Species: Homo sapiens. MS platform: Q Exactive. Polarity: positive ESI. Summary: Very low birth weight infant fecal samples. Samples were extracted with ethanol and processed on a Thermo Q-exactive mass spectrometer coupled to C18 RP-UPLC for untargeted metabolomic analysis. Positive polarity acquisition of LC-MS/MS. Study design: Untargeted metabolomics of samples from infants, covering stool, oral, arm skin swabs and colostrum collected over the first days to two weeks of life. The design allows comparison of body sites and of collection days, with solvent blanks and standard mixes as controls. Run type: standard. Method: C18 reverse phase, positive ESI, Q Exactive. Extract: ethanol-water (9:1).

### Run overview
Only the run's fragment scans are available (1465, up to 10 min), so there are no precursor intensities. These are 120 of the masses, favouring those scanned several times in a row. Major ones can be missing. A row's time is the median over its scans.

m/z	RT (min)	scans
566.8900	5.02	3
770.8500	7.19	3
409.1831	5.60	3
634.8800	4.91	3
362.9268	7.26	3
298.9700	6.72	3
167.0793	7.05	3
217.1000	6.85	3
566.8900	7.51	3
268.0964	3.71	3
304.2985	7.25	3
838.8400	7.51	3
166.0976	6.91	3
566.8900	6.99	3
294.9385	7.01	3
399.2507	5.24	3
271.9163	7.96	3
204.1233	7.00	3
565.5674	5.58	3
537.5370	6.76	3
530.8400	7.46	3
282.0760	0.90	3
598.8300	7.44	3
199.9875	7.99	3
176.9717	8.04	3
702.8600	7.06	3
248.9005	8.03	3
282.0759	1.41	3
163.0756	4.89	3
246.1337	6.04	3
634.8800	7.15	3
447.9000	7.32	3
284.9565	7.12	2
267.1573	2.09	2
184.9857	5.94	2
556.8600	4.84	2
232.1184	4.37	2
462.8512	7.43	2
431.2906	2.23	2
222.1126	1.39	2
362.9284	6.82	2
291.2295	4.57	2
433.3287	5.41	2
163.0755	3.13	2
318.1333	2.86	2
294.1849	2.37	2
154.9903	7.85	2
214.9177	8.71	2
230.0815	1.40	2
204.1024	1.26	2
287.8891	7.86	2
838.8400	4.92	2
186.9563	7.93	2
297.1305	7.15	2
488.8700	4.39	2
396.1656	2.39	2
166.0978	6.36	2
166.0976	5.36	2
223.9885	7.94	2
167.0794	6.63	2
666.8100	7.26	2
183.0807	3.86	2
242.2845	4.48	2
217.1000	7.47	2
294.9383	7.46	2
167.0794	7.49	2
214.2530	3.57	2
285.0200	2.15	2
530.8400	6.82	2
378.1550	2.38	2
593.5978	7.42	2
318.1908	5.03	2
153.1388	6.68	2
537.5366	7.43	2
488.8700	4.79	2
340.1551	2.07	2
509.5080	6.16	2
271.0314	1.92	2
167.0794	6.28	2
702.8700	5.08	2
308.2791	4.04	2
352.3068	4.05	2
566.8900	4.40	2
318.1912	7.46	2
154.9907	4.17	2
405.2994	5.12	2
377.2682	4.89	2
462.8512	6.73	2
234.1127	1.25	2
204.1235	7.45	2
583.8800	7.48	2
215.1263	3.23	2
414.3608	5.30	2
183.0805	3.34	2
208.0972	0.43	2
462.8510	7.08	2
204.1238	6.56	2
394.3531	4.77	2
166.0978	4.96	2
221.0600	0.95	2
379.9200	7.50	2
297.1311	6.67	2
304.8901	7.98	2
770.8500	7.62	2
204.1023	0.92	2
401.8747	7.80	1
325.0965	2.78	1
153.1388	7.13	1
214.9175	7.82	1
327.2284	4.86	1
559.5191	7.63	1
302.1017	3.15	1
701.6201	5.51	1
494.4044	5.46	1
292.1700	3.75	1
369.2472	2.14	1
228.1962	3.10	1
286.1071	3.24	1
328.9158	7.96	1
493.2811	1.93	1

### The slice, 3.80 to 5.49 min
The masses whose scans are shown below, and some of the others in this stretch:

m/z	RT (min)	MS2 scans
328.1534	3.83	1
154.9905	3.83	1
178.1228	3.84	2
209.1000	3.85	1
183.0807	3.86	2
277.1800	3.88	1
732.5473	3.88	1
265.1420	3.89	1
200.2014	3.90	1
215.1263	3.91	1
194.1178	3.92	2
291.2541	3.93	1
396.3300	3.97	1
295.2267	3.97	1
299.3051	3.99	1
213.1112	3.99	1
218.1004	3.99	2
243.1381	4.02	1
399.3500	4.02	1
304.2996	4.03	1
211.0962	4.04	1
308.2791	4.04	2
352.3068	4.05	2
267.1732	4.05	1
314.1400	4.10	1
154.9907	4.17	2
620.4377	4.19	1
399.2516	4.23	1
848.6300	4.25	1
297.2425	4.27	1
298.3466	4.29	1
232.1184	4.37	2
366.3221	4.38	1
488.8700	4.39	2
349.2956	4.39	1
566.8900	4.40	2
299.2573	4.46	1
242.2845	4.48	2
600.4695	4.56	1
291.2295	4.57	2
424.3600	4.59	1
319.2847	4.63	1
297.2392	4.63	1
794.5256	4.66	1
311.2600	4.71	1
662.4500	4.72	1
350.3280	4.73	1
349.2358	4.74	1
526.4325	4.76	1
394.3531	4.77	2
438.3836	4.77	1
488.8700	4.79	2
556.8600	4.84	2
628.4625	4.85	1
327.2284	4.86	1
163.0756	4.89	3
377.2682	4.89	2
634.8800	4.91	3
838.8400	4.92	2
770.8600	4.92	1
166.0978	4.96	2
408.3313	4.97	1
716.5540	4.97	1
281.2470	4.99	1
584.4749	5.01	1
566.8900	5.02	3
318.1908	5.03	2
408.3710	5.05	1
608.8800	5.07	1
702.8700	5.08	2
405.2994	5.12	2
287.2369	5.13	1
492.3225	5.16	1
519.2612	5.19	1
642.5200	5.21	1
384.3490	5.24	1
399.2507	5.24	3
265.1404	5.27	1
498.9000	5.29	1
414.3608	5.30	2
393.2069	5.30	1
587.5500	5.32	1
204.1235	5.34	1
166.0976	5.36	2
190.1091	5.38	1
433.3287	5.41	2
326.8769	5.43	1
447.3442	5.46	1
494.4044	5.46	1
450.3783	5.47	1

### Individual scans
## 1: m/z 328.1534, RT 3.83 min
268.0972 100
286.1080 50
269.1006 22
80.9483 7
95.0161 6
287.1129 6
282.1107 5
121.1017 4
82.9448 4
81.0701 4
Likely formula C19H21NO4 ([M+H]+, ion C19H22NO4+). Confidence 0.97.
Possible structures for C19H21NO4 [M+H]+ (probability):
  CC(C)OC(=O)c1cc2cc3c4c(c2oc1=O)CCCN4CCC3 (0.46)
  CCCOC(=O)c1cc2cc3c4c(c2oc1=O)CCCN4CCC3 (in silico) (0.03)
  none of these (0.51)
Peaks:
  121.1017 C9H13+
  268.0972 C16H14NO3+ loss of C3H8O
  286.1080 C16H16NO4+ loss of C3H6

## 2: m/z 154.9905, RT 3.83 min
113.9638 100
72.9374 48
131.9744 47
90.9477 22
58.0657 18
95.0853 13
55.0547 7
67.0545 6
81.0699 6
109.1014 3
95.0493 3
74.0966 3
Reads as inorganic or metal-containing ion. Confidence 0.80.

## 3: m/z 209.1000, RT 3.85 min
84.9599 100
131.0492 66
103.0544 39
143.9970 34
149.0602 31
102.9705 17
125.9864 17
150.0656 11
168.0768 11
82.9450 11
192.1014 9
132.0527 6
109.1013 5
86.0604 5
By mass alone: 109.1013 C8H13+, 103.0544 C8H7+, 86.0604 C4H8NO+.

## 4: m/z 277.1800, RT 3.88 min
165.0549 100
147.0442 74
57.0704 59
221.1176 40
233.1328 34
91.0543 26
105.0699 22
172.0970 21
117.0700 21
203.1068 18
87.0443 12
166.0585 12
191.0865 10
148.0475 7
Tentatively 3,5-Di-tert-butyl-4-hydroxycinnamic acid, (E)-, CC(C)(C)c1cc(C=CC(=O)O)cc(C(C)(C)C)c1O (C17H24O3, [M+H]+). Confidence 0.68. Class: Cinnamic acids and derivatives.
Possible structures for C17H24O3 [M+H]+ (probability):
  3,5-Di-tert-butyl-4-hydroxycinnamic acid, (E)-, CC(C)(C)c1cc(C=CC(=O)O)cc(C(C)(C)C)c1O (0.68)
  6,8-ditert-butyl-2-hydroxy-2,3-dihydrochromen-4-one, CC(C)(C)c1cc2c(c(C(C)(C)C)c1)OC(O)CC2=O (0.04)
  none of these (0.28)
Peaks:
  57.0704 C4H9+
  87.0443 C4H7O2+ loss of C13H18O
  91.0543 C7H7+ loss of C10H18O3
  105.0699 C8H9+ loss of C9H16O3
  117.0700 C9H9+ loss of C8H16O3
  147.0442 C9H7O2+ loss of C8H18O
  165.0549 C9H9O3+ loss of C8H16
  203.1068 C13H15O2+ loss of C4H10O
  221.1176 C13H17O3+ loss of C4H8

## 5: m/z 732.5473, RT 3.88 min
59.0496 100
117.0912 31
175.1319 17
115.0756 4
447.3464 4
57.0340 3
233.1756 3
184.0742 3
[M+NH4]+ of C36H74O13: PPG (12), CC(O)COC(C)COC(C)COC(C)COC(C)COC(C)COC(C)COC(C)COC(C)COC(C)COC(C)COC(C)CO. Confidence 0.94. Class: Organooxygen compounds.
Possible structures for C36H74O13 [M+NH4]+ (probability):
  PPG (12), CC(O)COC(C)COC(C)COC(C)COC(C)COC(C)COC(C)COC(C)COC(C)COC(C)COC(C)COC(C)CO (0.94)
  none of these (0.06)
Peaks:
  59.0496 C3H7O+
  117.0912 C6H13O2+
  175.1319 C9H19O3+

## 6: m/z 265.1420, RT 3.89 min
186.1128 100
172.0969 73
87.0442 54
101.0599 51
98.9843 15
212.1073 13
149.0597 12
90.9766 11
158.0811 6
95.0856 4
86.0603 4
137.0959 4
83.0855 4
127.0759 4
Ion formula probably C15H21O4+. Another ion of the same compound would help confirm this. Much of the strong signal is not assigned to this ion.

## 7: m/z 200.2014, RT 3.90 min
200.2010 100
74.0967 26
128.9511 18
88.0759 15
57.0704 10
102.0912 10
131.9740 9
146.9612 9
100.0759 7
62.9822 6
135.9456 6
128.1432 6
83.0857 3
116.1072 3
Likely formula C12H25NO ([M+H]+, ion C12H26NO+). Confidence 0.90.
Peaks:
  57.0704 C4H9+ loss of C8H17NO
  74.0967 C4H12N+ loss of C8H14O
  83.0857 C6H11+ loss of C6H15NO
  88.0759 C4H10NO+ loss of C8H16
  100.0759 C5H10NO+ loss of C7H16
  102.0912 C5H12NO+ loss of C7H14
  116.1072 C6H14NO+ loss of C6H12
  128.1432 C8H18N+ loss of C4H8O
  200.2010 C12H26NO+ (precursor)

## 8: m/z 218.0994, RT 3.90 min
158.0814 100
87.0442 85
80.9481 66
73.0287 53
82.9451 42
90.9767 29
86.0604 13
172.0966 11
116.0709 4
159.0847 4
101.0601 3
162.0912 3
No annotation.

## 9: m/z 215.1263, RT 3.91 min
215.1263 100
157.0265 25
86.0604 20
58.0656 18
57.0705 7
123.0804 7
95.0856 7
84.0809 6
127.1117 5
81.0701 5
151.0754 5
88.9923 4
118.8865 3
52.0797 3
By mass alone: 95.0856 C7H11+, 84.0809 C5H10N+, 81.0701 C6H9+, 58.0656 C3H8N+, 57.0705 C4H9+.

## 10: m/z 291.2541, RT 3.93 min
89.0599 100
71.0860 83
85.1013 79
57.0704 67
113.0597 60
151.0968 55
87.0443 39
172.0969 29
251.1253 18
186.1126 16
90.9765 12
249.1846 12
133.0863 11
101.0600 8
Likely formula C16H34O4 ([M+H]+, ion C16H35O4+). Confidence 0.90. Class: Organooxygen compounds.
Possible structures for C16H34O4 [M+H]+ (probability):
  2-[2-(2-decoxyethoxy)ethoxy]ethanol, CCCCCCCCCCOCCOCCOCCO (0.43)
  none of these (0.57)
Peaks:
  57.0704 C4H9+
  71.0860 C5H11+
  85.1013 C6H13+
  87.0443 C4H7O2+
  101.0600 C5H9O2+
  113.0597 C6H9O2+
  151.0968 C6H15O4+ loss of C10H20

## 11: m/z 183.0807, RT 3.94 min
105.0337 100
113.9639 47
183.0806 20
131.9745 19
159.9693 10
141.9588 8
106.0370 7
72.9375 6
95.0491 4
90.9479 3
[M+H]+ of C13H10O: Benzophenone, O=C(c1ccccc1)c1ccccc1. Confidence 0.95. Class: Benzene and substituted derivatives.
Possible structures for C13H10O [M+H]+ (probability):
  Benzophenone, O=C(c1ccccc1)c1ccccc1 (0.95)
  none of these (0.05)
Peaks:
  105.0337 C7H5O+ benzoyl
  183.0806 C13H11O+ (precursor)

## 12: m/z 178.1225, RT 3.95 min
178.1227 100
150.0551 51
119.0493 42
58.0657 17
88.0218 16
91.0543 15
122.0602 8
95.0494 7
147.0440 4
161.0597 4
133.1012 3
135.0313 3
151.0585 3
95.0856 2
Likely formula C11H15NO ([M+H]+, ion C11H16NO+). Confidence 0.73.
Peaks:
  58.0657 C3H8N+ loss of C8H8O
  91.0543 C7H7+ loss of C4H9NO
  95.0494 C6H7O+ loss of C5H9N
  95.0856 C7H11+ loss of C4H5NO
  119.0493 C8H7O+ loss of C3H9N
  122.0602 C7H8NO+ loss of C4H8
  133.1012 C10H13+ loss of CH3NO
  178.1227 C11H16NO+ (precursor)

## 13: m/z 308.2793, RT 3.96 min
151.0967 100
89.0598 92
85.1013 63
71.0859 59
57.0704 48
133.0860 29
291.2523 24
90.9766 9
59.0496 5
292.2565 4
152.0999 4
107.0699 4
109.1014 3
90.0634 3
Likely formula C16H34O4 ([M+NH4]+, ion C16H38NO4+). Confidence 0.98. Class: Organooxygen compounds.
Possible structures for C16H34O4 [M+NH4]+ (probability):
  2-[2-(2-decoxyethoxy)ethoxy]ethanol, CCCCCCCCCCOCCOCCOCCO (0.49)
  2-[2-[2-(8-methylnonoxy)ethoxy]ethoxy]ethanol, CC(C)CCCCCCCOCCOCCOCCO (0.14)
  2-[2-[2-(3-methylnonoxy)ethoxy]ethoxy]ethanol, CCCCCCC(C)CCOCCOCCOCCO (0.06)
  2-[2-[2-(7-methylnonoxy)ethoxy]ethoxy]ethanol, CCC(C)CCCCCCOCCOCCOCCO (0.04)
  none of these (0.27)
Peaks:
  57.0704 C4H9+
  59.0496 C3H7O+
  71.0859 C5H11+
  85.1013 C6H13+
  151.0967 C6H15O4+ loss of C10H23N
  291.2523 C16H35O4+ loss of NH3

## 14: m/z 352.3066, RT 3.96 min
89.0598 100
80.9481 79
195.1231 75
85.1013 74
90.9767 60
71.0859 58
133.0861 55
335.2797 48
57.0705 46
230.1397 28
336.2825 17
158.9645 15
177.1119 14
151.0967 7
Tentatively 2-[2-[2-(2-decoxyethoxy)ethoxy]ethoxy]ethanol, CCCCCCCCCCOCCOCCOCCOCCO or a related isomer (C18H38O5, [M+NH4]+). Confidence 0.61. Class: Organooxygen compounds.
Peaks:
  57.0705 C4H9+
  71.0859 C5H11+
  85.1013 C6H13+
  151.0967 C6H15O4+
  195.1231 C8H19O5+ loss of C10H23N
  335.2797 C18H39O5+ loss of NH3

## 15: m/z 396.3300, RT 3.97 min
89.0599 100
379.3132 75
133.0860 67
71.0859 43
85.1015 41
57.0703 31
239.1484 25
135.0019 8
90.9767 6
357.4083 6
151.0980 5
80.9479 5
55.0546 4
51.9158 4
Tentatively 2-[2-[2-[2-(2-decoxyethoxy)ethoxy]ethoxy]ethoxy]ethanol, CCCCCCCCCCOCCOCCOCCOCCOCCO or a related isomer (C20H42O6, [M+NH4]+). Confidence 0.51. Class: Organooxygen compounds.
Peaks:
  55.0546 C4H7+
  57.0703 C4H9+
  71.0859 C5H11+
  85.1015 C6H13+
  89.0599 C4H9O2+
  133.0860 C6H13O3+
  239.1484 C10H23O6+ loss of C10H23N

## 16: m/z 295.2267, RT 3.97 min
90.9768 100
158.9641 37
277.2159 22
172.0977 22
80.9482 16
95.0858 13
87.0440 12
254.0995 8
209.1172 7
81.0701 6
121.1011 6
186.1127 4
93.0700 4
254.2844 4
Ion formula probably C18H31O3+. Much of the strong signal is not assigned to this ion.

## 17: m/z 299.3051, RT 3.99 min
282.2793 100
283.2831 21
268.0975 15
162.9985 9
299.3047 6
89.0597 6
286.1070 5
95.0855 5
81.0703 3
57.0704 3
Likely formula C18H38N2O ([M+H]+, ion C18H39N2O+). A better scan would help confirm this. Confidence 0.74.
Peaks:
  95.0855 C7H11+
  282.2793 C18H36NO+ loss of NH3
  299.3047 C18H39N2O+ (precursor)

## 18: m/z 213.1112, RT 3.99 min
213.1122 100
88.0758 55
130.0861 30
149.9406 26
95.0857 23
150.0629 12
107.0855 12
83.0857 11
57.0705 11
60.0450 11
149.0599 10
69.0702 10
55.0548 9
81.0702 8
By mass alone: 107.0855 C8H11+, 95.0857 C7H11+, 88.0758 C4H10NO+, 83.0857 C6H11+, 81.0702 C6H9+, 69.0702 C5H9+, 60.0450 C2H6NO+, 57.0705 C4H9+, 55.0548 C4H7+.

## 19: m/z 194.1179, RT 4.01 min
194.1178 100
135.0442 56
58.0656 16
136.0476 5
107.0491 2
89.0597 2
Tentatively (4-carboxyphenyl)methyl-trimethylazanium, C[N+](C)(C)Cc1ccc(C(=O)O)cc1 or a related isomer (C11H16NO2, [M]+). Confidence 0.52.
Possible structures for C11H16NO2 [M]+ (probability):
  (4-carboxyphenyl)methyl-trimethylazanium, C[N+](C)(C)Cc1ccc(C(=O)O)cc1 (0.40)
  (3-carboxyphenyl)methyl-trimethylazanium, C[N+](C)(C)Cc1cccc(C(=O)O)c1 (0.06)
  none of these (0.54)
Peaks:
  58.0656 C3H8N+ loss of C8H8O2
  107.0491 C7H7O+ loss of C4H9NO
  135.0442 C8H7O2+ loss of C3H9N
  194.1178 C11H16NO2+ (precursor)

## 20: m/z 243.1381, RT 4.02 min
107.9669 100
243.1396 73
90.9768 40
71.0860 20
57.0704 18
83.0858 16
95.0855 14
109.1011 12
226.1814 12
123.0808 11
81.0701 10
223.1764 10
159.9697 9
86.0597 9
Ion formula probably C16H19O2+. Possibly formed in the source.

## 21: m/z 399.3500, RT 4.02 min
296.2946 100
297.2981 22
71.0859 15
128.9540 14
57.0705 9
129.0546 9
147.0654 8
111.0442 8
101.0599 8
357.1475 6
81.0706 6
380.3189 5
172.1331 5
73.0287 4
By mass alone: 81.0706 C6H9+, 71.0859 C5H11+, 57.0705 C4H9+.

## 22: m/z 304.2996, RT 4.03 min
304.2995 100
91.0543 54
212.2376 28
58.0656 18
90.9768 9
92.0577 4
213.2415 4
Tentatively Benzododecinium, CCCCCCCCCCCC[N+](C)(C)Cc1ccccc1 or a related isomer (C21H38N, [M]+). Confidence 0.54. Class: Benzene and substituted derivatives.
Peaks:
  58.0656 C3H8N+
  91.0543 C7H7+
  212.2376 C14H30N+ loss of C7H8
  304.2995 C21H38N+ (precursor)

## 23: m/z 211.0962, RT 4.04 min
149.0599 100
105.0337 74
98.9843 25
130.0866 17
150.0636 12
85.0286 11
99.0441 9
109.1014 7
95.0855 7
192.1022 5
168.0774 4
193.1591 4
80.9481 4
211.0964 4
[M+H]+ of C11H14O4, probably 2-(2-Hydroxyethoxy)ethyl benzoate, O=C(OCCOCCO)c1ccccc1. Confidence 0.76. Class: Benzene and substituted derivatives.
Possible structures for C11H14O4 [M+H]+ (probability):
  2-(2-Hydroxyethoxy)ethyl benzoate, O=C(OCCOCCO)c1ccccc1 (0.76)
  none of these (0.24)
Peaks:
  85.0286 C4H5O2+ loss of C7H10O2
  95.0855 C7H11+ loss of C4H4O4
  99.0441 C5H7O2+ loss of C6H8O2
  105.0337 C7H5O+ benzoyl
  109.1014 C8H13+ loss of C3H2O4
  149.0599 C9H9O2+ (*CCOC(=O)c1ccccc1)
  211.0964 C11H15O4+ (precursor)

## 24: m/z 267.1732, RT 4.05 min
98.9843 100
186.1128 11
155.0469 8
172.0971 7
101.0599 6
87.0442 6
Tentatively Tributyl phosphate, CCCCOP(=O)(OCCCC)OCCCC (C12H27O4P, [M+H]+). Confidence 0.65. Class: Organic phosphoric acids and derivatives.
Possible structures for C12H27O4P [M+H]+ (probability):
  Tributyl phosphate, CCCCOP(=O)(OCCCC)OCCCC (0.65)
  Triisobutyl phosphate, CC(C)COP(=O)(OCC(C)C)OCC(C)C (0.04)
  none of these (0.31)
Peaks:
  98.9843 H4O4P+ loss of C12H24
  155.0469 C4H12O4P+ loss of C8H16

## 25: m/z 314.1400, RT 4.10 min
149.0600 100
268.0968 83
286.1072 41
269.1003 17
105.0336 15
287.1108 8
Composition C18H20NO4+; not identified further. Confidence 1.00. Class: Coumarins and derivatives.
Peaks:
  105.0336 C7H5O+
  149.0600 C9H9O2+ loss of C9H11NO2
  268.0968 C16H14NO3+ loss of C2H6O
  286.1072 C16H16NO4+ loss of C2H4

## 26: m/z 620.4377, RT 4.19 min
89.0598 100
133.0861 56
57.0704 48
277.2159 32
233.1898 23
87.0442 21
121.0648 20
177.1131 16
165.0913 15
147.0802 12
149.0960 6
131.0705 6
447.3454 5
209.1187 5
Level 3: related to the [M+NH4]+ ion of Nonoxynol-9, CCCCCCCCCc1ccc(OCCOCCOCCOCCOCCOCCOCCOCCOCCO)cc1, with -CH2 (-14.0157 Da). Formula C32H58O10, [M+NH4]+. Reads as one CH2 fewer (demethylated form or lower homolog). The scaffold is a hypothesis.
Peaks:
  57.0704 C4H9+
  87.0442 C4H7O2+
  89.0598 C4H9O2+
  121.0648 C8H9O+
  131.0705 C6H11O3+
  133.0861 C6H13O3+
  147.0802 C10H11O+
  149.0960 C10H13O+
  165.0913 C10H13O2+
  177.1131 C8H17O4+
  233.1898 C16H25O+
  277.2159 C18H29O2+

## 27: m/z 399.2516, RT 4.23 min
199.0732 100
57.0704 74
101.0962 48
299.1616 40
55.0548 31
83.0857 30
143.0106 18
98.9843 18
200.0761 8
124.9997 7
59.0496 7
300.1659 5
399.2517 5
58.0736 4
[M+H]+ of C18H39O7P: Tri(butoxyethyl)phosphate, CCCCOCCOP(=O)(OCCOCCCC)OCCOCCCC. Confidence 0.97. Class: Organic phosphoric acids and derivatives.
Possible structures for C18H39O7P [M+H]+ (probability):
  Tri(butoxyethyl)phosphate, CCCCOCCOP(=O)(OCCOCCCC)OCCOCCCC (0.97)
  none of these (0.03)
Peaks:
  55.0548 C4H7+
  57.0704 C4H9+ (*CCCC)
  59.0496 C3H7O+
  83.0857 C6H11+
  98.9843 H4O4P+
  101.0962 C6H13O+ (*CCOCCCC)
  124.9997 C2H6O4P+
  143.0106 C2H8O5P+
  199.0732 C6H16O5P+
  299.1616 C12H28O6P+ (*OP(=O)(OCCOCCCC)OCCOCCCC)
  399.2517 C18H40O7P+ (precursor)

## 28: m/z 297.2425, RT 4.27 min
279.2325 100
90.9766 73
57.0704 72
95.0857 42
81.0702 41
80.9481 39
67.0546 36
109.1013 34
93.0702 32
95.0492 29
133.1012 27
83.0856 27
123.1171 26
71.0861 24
Composition C18H33O3+; not identified further. Confidence 1.00.
Peaks:
  57.0704 C4H9+
  67.0546 C5H7+
  71.0861 C5H11+
  81.0702 C6H9+
  83.0856 C6H11+
  93.0702 C7H9+
  95.0492 C6H7O+
  95.0857 C7H11+
  109.1013 C8H13+ loss of C10H20O3
  123.1171 C9H15+ loss of C9H18O3
  133.1012 C10H13+
  279.2325 C18H31O2+ loss of H2O

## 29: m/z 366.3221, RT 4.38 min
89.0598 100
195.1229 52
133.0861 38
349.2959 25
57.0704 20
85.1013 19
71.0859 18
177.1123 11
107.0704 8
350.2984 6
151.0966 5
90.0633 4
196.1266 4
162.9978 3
Likely formula C19H40O5 ([M+NH4]+, ion C19H44NO5+). Confidence 0.98. Class: Organooxygen compounds.
Possible structures for C19H40O5 [M+NH4]+ (probability):
  2-[2-[2-(2-undecoxyethoxy)ethoxy]ethoxy]ethanol, CCCCCCCCCCCOCCOCCOCCOCCO (0.49)
  none of these (0.51)
Peaks:
  57.0704 C4H9+
  71.0859 C5H11+
  85.1013 C6H13+
  107.0704 C4H11O3+
  151.0966 C6H15O4+
  195.1229 C8H19O5+ loss of C11H25N
  349.2959 C19H41O5+ loss of NH3

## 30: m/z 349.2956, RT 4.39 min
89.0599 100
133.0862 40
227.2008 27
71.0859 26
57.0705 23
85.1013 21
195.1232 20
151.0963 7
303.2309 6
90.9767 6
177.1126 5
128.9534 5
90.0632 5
Elutes with scan 29, and the two masses fit one molecule, C19H40O5, as [M+NH4]+ there and [M+H]+ here. Likely 2-[2-[2-(2-undecoxyethoxy)ethoxy]ethoxy]ethanol, CCCCCCCCCCCOCCOCCOCCOCCO or a close isomer (C19H40O5, [M+H]+). Confidence 0.71. Class: Organooxygen compounds.
Peaks:
  57.0705 C4H9+
  71.0859 C5H11+
  85.1013 C6H13+
  151.0963 C6H15O4+ loss of C13H26O
  195.1232 C8H19O5+ loss of C11H22

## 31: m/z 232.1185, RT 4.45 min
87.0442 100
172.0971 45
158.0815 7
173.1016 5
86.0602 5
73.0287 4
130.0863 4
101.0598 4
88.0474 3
Likely formula C10H17NO5 ([M+H]+, ion C10H18NO5+). Confidence 0.98. Class: Carboxylic acids and derivatives.
Possible structures for C10H17NO5 [M+H]+ (probability):
  2-[acetyl(2-acetyloxyethyl)amino]ethyl acetate, CC(=O)OCCN(CCOC(C)=O)C(C)=O (0.32)
  none of these (0.68)
Peaks:
  86.0602 C4H8NO+ loss of C6H10O4
  87.0442 C4H7O2+ loss of C6H11NO3
  158.0815 C7H12NO3+ loss of C3H6O2
  172.0971 C8H14NO3+ loss of C2H4O2

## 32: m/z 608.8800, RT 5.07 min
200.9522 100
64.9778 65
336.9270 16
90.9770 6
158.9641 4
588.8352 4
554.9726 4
Reads as inorganic or metal-containing ion. Confidence 0.80.

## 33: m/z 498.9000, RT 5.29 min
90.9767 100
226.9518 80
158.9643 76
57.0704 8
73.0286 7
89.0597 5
Reads as salt cluster ion. Confidence 0.96.

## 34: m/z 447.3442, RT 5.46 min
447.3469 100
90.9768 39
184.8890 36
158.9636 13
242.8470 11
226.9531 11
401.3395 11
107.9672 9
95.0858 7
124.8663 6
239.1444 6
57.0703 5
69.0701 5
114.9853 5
Mass differences fit CH2O2 to 401.3395. By mass alone: 95.0858 C7H11+, 69.0701 C5H9+, 57.0703 C4H9+.

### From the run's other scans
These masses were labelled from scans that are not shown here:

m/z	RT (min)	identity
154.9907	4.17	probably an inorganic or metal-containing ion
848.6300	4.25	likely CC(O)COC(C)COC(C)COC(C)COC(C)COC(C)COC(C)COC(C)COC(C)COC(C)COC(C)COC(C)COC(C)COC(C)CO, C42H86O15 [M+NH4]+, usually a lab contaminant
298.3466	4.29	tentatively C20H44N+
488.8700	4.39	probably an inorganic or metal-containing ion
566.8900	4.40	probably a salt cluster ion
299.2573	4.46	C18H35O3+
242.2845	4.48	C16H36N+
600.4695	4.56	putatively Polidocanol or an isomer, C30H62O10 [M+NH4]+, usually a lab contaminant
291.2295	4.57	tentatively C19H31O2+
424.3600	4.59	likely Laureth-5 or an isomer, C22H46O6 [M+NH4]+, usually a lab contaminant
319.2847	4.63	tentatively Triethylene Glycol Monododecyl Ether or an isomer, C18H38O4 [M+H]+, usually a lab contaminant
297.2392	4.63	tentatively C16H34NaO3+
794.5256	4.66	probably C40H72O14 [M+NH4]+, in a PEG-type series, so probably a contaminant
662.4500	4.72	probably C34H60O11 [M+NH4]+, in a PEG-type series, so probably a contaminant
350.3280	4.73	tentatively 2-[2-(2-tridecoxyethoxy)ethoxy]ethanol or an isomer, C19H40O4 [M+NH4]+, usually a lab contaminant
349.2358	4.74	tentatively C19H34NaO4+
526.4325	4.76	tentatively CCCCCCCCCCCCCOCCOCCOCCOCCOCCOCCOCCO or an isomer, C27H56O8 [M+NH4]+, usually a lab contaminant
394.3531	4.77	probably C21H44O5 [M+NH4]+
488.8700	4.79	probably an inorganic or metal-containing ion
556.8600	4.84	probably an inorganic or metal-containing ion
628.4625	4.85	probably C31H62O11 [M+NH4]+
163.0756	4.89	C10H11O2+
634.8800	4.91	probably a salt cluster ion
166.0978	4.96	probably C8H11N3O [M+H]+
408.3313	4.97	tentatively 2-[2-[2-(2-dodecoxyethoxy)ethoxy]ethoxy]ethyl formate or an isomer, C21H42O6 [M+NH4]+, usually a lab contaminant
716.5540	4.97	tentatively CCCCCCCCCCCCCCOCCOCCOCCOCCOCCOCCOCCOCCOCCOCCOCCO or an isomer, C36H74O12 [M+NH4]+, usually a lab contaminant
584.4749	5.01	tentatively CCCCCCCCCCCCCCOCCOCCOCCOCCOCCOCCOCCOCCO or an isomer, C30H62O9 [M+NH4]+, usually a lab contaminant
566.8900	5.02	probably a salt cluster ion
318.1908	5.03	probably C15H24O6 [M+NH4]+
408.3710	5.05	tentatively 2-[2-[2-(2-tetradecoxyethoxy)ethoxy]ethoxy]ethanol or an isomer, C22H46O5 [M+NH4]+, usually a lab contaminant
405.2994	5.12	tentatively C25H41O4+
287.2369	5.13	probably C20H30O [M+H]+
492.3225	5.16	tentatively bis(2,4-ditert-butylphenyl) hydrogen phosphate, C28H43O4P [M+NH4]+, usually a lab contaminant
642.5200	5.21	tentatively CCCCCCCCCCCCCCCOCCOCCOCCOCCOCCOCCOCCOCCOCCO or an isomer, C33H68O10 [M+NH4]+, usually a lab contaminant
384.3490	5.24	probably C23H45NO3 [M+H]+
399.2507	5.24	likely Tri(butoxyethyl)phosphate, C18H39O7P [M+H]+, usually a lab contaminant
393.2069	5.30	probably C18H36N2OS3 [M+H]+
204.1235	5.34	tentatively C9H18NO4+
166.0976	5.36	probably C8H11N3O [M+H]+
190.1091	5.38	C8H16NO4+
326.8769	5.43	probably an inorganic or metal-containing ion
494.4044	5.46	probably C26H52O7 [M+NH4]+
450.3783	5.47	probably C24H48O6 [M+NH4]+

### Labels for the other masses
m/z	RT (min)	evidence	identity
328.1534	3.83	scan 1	probably C19H21NO4 [M+H]+
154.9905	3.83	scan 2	probably an inorganic or metal-containing ion
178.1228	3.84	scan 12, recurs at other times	probably C11H15NO [M+H]+ (perhaps background, or a peak's tail)
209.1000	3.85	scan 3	unknown
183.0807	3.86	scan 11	Benzophenone, C13H10O [M+H]+, usually a lab contaminant
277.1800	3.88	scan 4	tentatively 3,5-Di-tert-butyl-4-hydroxycinnamic acid, (E)-, C17H24O3 [M+H]+, usually a lab contaminant
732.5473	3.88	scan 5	PPG (12), C36H74O13 [M+NH4]+, usually a lab contaminant
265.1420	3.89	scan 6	tentatively C15H21O4+ (the spectrum may be mixed)
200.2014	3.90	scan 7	probably C12H25NO [M+H]+
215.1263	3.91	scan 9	unknown
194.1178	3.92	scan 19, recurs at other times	tentatively (4-carboxyphenyl)methyl-trimethylazanium or an isomer, C11H16NO2 [M]+, usually a lab contaminant (perhaps background, or a peak's tail)
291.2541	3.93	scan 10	probably C16H34O4 [M+H]+
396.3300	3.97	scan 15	tentatively 2-[2-[2-[2-(2-decoxyethoxy)ethoxy]ethoxy]ethoxy]ethanol or an isomer, C20H42O6 [M+NH4]+, usually a lab contaminant
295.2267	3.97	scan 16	tentatively C18H31O3+ (the spectrum may be mixed)
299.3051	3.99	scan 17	probably C18H38N2O [M+H]+
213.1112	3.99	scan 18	unknown
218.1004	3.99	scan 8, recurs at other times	unknown (perhaps background, or a peak's tail)
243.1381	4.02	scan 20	tentatively C16H19O2+
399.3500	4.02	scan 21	unknown
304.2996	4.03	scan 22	tentatively Benzododecinium or an isomer, C21H38N [M]+, usually a lab contaminant
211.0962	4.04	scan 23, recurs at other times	likely 2-(2-Hydroxyethoxy)ethyl benzoate, C11H14O4 [M+H]+, usually a lab contaminant (perhaps background, or a peak's tail)
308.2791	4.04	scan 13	probably C16H34O4 [M+NH4]+
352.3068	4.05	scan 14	tentatively 2-[2-[2-(2-decoxyethoxy)ethoxy]ethoxy]ethanol or an isomer, C18H38O5 [M+NH4]+, usually a lab contaminant
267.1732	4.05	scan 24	tentatively Tributyl phosphate, C12H27O4P [M+H]+, usually a lab contaminant
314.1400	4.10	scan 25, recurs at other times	C18H20NO4+ (perhaps background, or a peak's tail)
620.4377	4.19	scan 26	probably C32H58O10 [M+NH4]+, in a PEG-type series, so probably a contaminant
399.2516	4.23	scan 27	Tri(butoxyethyl)phosphate, C18H39O7P [M+H]+, usually a lab contaminant
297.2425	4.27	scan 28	C18H33O3+
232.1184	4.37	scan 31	probably C10H17NO5 [M+H]+
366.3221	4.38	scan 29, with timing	probably [M+NH4]+ of the molecule that gives 349.2956 (C19H40O5), usually a lab contaminant
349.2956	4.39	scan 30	likely 2-[2-[2-(2-undecoxyethoxy)ethoxy]ethoxy]ethanol or an isomer, C19H40O5 [M+H]+, usually a lab contaminant
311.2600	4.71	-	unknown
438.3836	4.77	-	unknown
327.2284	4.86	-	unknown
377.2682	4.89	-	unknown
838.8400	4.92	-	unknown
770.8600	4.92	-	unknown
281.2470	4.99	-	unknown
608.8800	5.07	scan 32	probably an inorganic or metal-containing ion
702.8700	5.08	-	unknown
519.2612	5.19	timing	probably [M+2Na-H]+ of the molecule that gives 492.3225 (C28H43O4P), usually a lab contaminant
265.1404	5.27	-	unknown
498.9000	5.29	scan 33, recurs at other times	probably a salt cluster ion (perhaps background, or a peak's tail)
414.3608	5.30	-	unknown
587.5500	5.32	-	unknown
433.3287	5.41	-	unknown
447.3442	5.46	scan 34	unknown

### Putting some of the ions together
- At 4.39 min, 2 masses probably come from one molecule, likely 2-[2-[2-(2-undecoxyethoxy)ethoxy]ethoxy]ethanol or an isomer (C19H40O5), usually a lab contaminant: 349.2956 [M+H]+ and 366.3221 [M+NH4]+.
- At 5.16 min, 2 masses probably come from one molecule, tentatively bis(2,4-ditert-butylphenyl) hydrogen phosphate (C28H43O4P), usually a lab contaminant: 492.3225 [M+NH4]+ and 519.2612 [M+2Na-H]+.